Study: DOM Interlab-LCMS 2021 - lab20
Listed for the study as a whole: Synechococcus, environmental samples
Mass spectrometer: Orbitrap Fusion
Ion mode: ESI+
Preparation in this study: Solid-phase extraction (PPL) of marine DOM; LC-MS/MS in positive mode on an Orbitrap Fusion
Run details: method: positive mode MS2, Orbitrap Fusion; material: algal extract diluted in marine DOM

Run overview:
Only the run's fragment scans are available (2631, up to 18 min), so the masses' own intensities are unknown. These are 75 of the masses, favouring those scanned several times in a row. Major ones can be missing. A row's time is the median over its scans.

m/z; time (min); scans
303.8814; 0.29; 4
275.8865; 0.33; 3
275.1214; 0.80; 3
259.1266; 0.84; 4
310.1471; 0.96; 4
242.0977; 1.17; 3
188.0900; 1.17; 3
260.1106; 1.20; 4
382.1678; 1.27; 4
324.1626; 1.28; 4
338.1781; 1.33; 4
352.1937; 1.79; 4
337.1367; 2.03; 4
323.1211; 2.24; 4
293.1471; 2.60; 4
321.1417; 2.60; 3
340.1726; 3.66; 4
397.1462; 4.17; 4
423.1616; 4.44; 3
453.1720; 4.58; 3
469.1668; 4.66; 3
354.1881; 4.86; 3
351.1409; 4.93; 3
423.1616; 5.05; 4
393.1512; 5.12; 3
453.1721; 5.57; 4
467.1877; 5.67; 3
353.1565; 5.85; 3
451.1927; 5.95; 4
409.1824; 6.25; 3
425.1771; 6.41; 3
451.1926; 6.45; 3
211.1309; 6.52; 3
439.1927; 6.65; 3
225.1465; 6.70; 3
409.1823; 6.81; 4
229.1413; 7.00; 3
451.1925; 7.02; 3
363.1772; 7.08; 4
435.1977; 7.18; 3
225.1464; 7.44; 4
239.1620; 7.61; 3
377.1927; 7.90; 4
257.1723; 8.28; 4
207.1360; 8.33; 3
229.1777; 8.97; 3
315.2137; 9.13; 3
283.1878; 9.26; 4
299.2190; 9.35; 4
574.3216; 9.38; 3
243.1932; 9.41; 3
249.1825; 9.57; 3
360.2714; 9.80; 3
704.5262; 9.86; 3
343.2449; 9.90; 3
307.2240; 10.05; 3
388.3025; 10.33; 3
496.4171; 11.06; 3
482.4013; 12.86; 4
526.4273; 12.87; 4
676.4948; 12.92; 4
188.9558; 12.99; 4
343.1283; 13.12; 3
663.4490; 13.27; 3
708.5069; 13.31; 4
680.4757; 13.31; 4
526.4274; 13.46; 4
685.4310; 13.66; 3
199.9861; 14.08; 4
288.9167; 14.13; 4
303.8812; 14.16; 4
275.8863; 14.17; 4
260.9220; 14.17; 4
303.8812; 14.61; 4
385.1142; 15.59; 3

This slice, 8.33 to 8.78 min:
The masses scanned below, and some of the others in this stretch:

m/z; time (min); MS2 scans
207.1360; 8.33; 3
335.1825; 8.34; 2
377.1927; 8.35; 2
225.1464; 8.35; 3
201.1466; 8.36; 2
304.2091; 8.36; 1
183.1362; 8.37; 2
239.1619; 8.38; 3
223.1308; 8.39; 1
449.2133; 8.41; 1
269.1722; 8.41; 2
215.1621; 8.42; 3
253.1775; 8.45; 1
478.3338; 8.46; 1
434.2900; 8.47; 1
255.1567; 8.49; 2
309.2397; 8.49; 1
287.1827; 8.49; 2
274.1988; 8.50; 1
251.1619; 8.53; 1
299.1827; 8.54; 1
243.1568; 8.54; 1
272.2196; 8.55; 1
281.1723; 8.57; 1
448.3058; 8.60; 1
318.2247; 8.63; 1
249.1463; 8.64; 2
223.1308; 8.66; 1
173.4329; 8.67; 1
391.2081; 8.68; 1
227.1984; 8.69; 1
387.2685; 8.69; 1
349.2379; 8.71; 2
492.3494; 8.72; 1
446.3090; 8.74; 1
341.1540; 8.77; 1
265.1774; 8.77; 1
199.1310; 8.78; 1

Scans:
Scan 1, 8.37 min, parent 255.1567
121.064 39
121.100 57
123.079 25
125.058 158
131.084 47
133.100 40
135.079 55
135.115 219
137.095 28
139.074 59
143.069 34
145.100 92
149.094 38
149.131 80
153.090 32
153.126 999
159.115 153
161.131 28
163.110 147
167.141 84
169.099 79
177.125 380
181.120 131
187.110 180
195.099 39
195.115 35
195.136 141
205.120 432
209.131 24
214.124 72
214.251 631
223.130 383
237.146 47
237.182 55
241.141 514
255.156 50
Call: Likely formula C14H22O4 ([M+H]+, ion C14H23O4+).
Peaks: 121.100 C9H13+; 125.058 C7H9O2+; 131.084 C10H11+; 135.079 C9H11O+; 135.115 C10H15+; 139.074 C8H11O2+; 145.100 C11H13+; 149.131 C11H17+; 153.126 C10H17O+; 159.115 C12H15+; 163.110 C11H15O+; 167.141 C11H19O+; 169.099 C13H13+; 177.125 C12H17O+; 181.120 C11H17O2+; 187.110 C13H15O+; 195.136 C12H19O2+; 205.120 C13H17O2+; 223.130 C13H19O3+; 237.146 C14H21O3+; 241.141 C13H21O4+; 255.156 precursor

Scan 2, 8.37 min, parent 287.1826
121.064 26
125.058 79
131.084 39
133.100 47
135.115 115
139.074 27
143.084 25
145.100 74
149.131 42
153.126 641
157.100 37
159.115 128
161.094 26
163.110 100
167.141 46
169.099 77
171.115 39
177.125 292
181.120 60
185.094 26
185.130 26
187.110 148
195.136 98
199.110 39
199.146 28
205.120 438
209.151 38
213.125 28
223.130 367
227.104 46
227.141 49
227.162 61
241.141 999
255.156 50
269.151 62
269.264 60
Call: Likely formula C15H26O5 ([M+H]+, ion C15H27O5+).
Peaks: 125.058 C7H9O2+; 133.100 C10H13+; 135.115 C10H15+; 145.100 C11H13+; 149.131 C11H17+; 153.126 C10H17O+; 159.115 C12H15+; 167.141 C11H19O+; 169.099 C13H13+; 177.125 C12H17O+; 181.120 C11H17O2+; 187.110 C13H15O+; 195.136 C12H19O2+; 205.120 C13H17O2+; 223.130 C13H19O3+; 227.162 C13H23O3+; 241.141 C13H21O4+; 255.156 C14H23O4+

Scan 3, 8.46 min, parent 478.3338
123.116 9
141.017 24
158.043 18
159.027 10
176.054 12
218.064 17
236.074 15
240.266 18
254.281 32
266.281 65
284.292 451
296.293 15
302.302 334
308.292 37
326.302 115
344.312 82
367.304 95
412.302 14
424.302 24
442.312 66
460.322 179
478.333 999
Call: Likely formula C24H47NO8 ([M+H]+, ion C24H48NO8+).
Peaks: 141.017 C6H5O4+; 158.043 C6H8NO4+; 254.281 C17H36N+; 266.281 C18H36N+; 284.292 C18H38NO+; 302.302 C18H40NO2+; 308.292 C20H38NO+; 326.302 C20H40NO2+; 344.312 C20H42NO3+; 424.302 C24H42NO5+; 442.312 C24H44NO6+; 460.322 C24H46NO7+; 478.333 precursor

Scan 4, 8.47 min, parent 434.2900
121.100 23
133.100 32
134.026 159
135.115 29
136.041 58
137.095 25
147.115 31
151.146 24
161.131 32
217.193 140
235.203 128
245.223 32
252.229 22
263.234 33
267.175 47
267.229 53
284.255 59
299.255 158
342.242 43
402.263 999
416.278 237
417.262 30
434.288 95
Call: Ion formula probably C22H44NO5S+.
Peaks: 134.026 C4H8NO2S+; 136.041 C4H10NO2S+; 217.193 C16H25+; 235.203 C16H27O+; 267.229 C17H31O2+; 284.255 C17H34NO2+; 299.255 C18H35O3+; 342.242 C19H36NO2S+; 402.263 C21H40NO4S+; 416.278 C22H42NO4S+; 434.288 precursor

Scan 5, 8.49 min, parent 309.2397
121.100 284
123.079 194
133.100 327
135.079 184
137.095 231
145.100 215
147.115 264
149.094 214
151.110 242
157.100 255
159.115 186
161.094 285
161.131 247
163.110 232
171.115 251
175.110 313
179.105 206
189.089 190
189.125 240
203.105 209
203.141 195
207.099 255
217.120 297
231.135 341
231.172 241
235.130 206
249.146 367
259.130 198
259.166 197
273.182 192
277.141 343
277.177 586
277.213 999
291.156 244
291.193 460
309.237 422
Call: Ion formula probably C19H33O3+.

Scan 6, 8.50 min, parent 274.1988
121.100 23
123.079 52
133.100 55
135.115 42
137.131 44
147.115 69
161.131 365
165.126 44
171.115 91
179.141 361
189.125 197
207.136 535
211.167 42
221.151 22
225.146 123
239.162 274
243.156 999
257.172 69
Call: Ion formula C14H28NO4+; adduct and structure open.
Peaks: 123.079 C8H11O+; 133.100 C10H13+; 135.115 C10H15+; 137.131 C10H17+; 147.115 C11H15+; 161.131 C12H17+; 165.126 C11H17O+; 171.115 C13H15+; 179.141 C12H19O+; 189.125 C13H17O+; 207.136 C13H19O2+; 211.167 C13H23O2+; 225.146 C13H21O3+; 239.162 C14H23O3+; 243.156 C13H23O4+; 257.172 C14H25O4+

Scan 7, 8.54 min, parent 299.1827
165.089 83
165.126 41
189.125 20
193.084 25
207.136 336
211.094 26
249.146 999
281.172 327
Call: Ion formula C16H27O5+; adduct and structure open.
Peaks: 165.089 C10H13O2+; 165.126 C11H17O+; 207.136 C13H19O2+; 249.146 C15H21O3+; 281.172 C16H25O4+

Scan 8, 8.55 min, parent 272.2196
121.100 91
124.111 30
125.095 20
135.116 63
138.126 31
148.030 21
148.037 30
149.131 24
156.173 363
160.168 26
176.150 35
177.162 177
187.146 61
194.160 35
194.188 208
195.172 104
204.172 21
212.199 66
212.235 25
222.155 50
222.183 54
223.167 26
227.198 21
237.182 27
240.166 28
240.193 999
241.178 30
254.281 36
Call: Likely formula C15H29NO3 ([M+H]+, ion C15H30NO3+).
Peaks: 121.100 C9H13+; 135.116 C10H15+; 156.173 C10H22N+; 177.162 C13H21+; 187.146 C14H19+; 194.188 C13H24N+; 195.172 C13H23O+; 212.199 C13H26NO+; 222.183 C14H24NO+; 240.193 C14H26NO2+

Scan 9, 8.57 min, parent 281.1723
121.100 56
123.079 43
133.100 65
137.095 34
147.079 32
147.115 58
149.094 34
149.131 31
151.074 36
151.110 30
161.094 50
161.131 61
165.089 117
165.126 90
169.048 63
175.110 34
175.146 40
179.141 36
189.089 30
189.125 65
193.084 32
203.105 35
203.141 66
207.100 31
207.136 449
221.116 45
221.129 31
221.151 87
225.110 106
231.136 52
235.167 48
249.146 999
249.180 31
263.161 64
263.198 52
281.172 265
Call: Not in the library, but it fragments like Methyl jasmonate (CCC=CCC1C(=O)CCC1CC(=O)OC) offset by +56.0262 = +C3H4O. So [M+H]+ of C16H24O4. The scaffold is a hypothesis.
Peaks: 121.100 C9H13+; 123.079 C8H11O+; 133.100 C10H13+; 137.095 C9H13O+; 147.079 C10H11O+; 147.115 C11H15+; 149.094 C10H13O+; 149.131 C11H17+; 151.074 C9H11O2+; 151.110 C10H15O+; 161.094 C11H13O+; 161.131 C12H17+; 165.089 C10H13O2+; 165.126 C11H17O+; 175.110 C12H15O+; 179.141 C12H19O+; 189.125 C13H17O+; 193.084 C11H13O3+; 203.141 C14H19O+; 207.100 C12H15O3+; 207.136 C13H19O2+; 221.116 C13H17O3+; 221.151 C14H21O2+; 225.110 C12H17O4+; 231.136 C15H19O2+; 249.146 C15H21O3+; 263.161 C16H23O3+; 281.172 precursor

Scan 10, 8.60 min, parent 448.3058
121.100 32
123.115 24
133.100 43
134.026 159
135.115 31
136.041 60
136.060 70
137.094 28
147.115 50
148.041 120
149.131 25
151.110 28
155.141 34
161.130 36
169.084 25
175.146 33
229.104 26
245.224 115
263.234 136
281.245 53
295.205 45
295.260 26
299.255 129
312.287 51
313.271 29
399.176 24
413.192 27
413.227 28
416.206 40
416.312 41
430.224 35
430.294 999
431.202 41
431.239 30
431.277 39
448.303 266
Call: Candidate ion formulas, none certain: C23H46NO5S+ 0.43. Precursor loses H2O to 430.294. Small ions: 147.115 C11H15+, 136.060 C5H6N5+.

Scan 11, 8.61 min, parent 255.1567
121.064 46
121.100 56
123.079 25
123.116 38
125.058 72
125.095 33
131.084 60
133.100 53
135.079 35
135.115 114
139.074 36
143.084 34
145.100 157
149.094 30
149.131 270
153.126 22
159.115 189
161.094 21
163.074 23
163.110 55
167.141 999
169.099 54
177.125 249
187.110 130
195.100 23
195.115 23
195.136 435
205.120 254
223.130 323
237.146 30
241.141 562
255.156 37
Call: Ion formula C14H23O4+; adduct and structure open. May be an in-source fragment.
Peaks: 121.064 C8H9O+; 121.100 C9H13+; 125.058 C7H9O2+; 131.084 C10H11+; 133.100 C10H13+; 135.115 C10H15+; 145.100 C11H13+; 149.131 C11H17+; 159.115 C12H15+; 163.110 C11H15O+; 167.141 C11H19O+; 169.099 C13H13+; 177.125 C12H17O+; 187.110 C13H15O+; 195.136 C12H19O2+; 205.120 C13H17O2+; 223.130 C13H19O3+; 241.141 C13H21O4+; 255.156 precursor

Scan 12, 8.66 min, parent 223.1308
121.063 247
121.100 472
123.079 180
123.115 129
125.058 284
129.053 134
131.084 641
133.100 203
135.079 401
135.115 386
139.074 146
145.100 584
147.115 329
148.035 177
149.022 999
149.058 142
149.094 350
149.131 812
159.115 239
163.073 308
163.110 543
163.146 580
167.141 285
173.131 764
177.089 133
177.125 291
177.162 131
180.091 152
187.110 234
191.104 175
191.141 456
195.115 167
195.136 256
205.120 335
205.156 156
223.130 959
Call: Ion formula C13H19O3+; adduct and structure open. May be an in-source fragment.
Peaks: 121.063 C8H9O+; 121.100 C9H13+; 123.079 C8H11O+; 123.115 C9H15+; 125.058 C7H9O2+; 129.053 C6H9O3+; 131.084 C10H11+; 133.100 C10H13+; 135.079 C9H11O+; 135.115 C10H15+; 139.074 C8H11O2+; 145.100 C11H13+; 147.115 C11H15+; 149.058 C9H9O2+; 149.094 C10H13O+; 149.131 C11H17+; 159.115 C12H15+; 163.073 C10H11O2+; 163.110 C11H15O+; 167.141 C11H19O+; 177.089 C11H13O2+; 177.125 C12H17O+; 187.110 C13H15O+; 191.104 C12H15O2+; 195.136 C12H19O2+; 205.120 C13H17O2+; 223.130 precursor

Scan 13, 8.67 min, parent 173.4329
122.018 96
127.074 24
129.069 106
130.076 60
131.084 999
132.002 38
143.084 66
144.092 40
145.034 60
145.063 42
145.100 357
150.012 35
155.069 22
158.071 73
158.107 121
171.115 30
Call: Not annotated.

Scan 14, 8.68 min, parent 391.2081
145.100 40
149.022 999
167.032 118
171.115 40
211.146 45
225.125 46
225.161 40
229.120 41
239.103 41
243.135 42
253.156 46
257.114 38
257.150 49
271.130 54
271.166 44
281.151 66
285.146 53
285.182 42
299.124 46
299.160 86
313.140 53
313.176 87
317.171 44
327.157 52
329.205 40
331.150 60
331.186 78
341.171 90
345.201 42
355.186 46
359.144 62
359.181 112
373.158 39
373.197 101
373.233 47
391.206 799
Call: Ion formula C22H31O6+; adduct and structure open.
Peaks: 149.022 C8H5O3+; 167.032 C8H7O4+; 211.146 C16H19+; 225.125 C16H17O+; 229.120 C15H17O2+; 243.135 C16H19O2+; 253.156 C18H21O+; 257.150 C17H21O2+; 271.130 C17H19O3+; 271.166 C18H23O2+; 281.151 C19H21O2+; 285.146 C18H21O3+; 285.182 C19H25O2+; 299.160 C19H23O3+; 313.140 C19H21O4+; 313.176 C20H25O3+; 317.171 C19H25O4+; 331.150 C19H23O5+; 331.186 C20H27O4+; 341.171 C21H25O4+; 345.201 C21H29O4+; 355.186 C22H27O4+; 359.181 C21H27O5+; 373.197 C22H29O5+; 391.206 precursor

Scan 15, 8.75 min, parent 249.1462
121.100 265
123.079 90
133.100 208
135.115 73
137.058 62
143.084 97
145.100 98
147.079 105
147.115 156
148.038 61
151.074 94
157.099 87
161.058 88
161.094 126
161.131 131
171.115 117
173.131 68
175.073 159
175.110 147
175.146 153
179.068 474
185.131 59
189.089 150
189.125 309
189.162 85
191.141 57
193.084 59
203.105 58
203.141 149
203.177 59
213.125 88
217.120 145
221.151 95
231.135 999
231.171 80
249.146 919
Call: Ion formula C15H21O3+; adduct and structure open.
Peaks: 121.100 C9H13+; 123.079 C8H11O+; 133.100 C10H13+; 135.115 C10H15+; 137.058 C8H9O2+; 143.084 C11H11+; 145.100 C11H13+; 147.079 C10H11O+; 147.115 C11H15+; 151.074 C9H11O2+; 157.099 C12H13+; 161.058 C10H9O2+; 161.094 C11H13O+; 161.131 C12H17+; 171.115 C13H15+; 173.131 C13H17+; 175.073 C11H11O2+; 175.110 C12H15O+; 175.146 C13H19+; 179.068 C10H11O3+; 185.131 C14H17+; 189.089 C12H13O2+; 189.125 C13H17O+; 191.141 C13H19O+; 193.084 C11H13O3+; 203.105 C13H15O2+; 203.141 C14H19O+; 213.125 C15H17O+; 217.120 C14H17O2+; 221.151 C14H21O2+; 231.135 C15H19O2+; 249.146 precursor

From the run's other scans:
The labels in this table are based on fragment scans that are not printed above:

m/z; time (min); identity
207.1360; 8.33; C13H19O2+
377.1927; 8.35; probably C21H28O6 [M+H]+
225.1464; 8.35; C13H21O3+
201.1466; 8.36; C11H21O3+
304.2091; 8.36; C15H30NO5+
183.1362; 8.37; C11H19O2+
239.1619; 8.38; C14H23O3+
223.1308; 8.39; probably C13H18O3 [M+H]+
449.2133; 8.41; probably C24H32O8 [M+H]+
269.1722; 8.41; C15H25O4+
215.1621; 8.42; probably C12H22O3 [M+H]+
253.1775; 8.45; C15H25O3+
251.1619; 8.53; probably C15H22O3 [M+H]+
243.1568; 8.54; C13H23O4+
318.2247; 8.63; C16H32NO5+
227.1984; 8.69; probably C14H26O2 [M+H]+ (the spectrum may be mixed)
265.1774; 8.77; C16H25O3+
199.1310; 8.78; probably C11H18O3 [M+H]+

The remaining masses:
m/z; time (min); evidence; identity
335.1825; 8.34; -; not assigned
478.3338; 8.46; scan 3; probably C24H47NO8 [M+H]+
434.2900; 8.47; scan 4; tentatively C22H44NO5S+
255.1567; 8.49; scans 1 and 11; probably C14H22O4 [M+H]+
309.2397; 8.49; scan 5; tentatively C19H33O3+
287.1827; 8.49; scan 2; probably C15H26O5 [M+H]+
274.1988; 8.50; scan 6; C14H28NO4+
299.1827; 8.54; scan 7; C16H27O5+
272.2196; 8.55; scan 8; probably C15H29NO3 [M+H]+
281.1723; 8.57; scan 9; probably C16H24O4 [M+H]+
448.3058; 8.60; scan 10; not assigned
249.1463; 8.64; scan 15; C15H21O3+
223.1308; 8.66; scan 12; C13H19O3+
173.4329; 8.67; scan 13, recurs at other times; not assigned (perhaps background, or a peak's tail)
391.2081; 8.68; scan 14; C22H31O6+
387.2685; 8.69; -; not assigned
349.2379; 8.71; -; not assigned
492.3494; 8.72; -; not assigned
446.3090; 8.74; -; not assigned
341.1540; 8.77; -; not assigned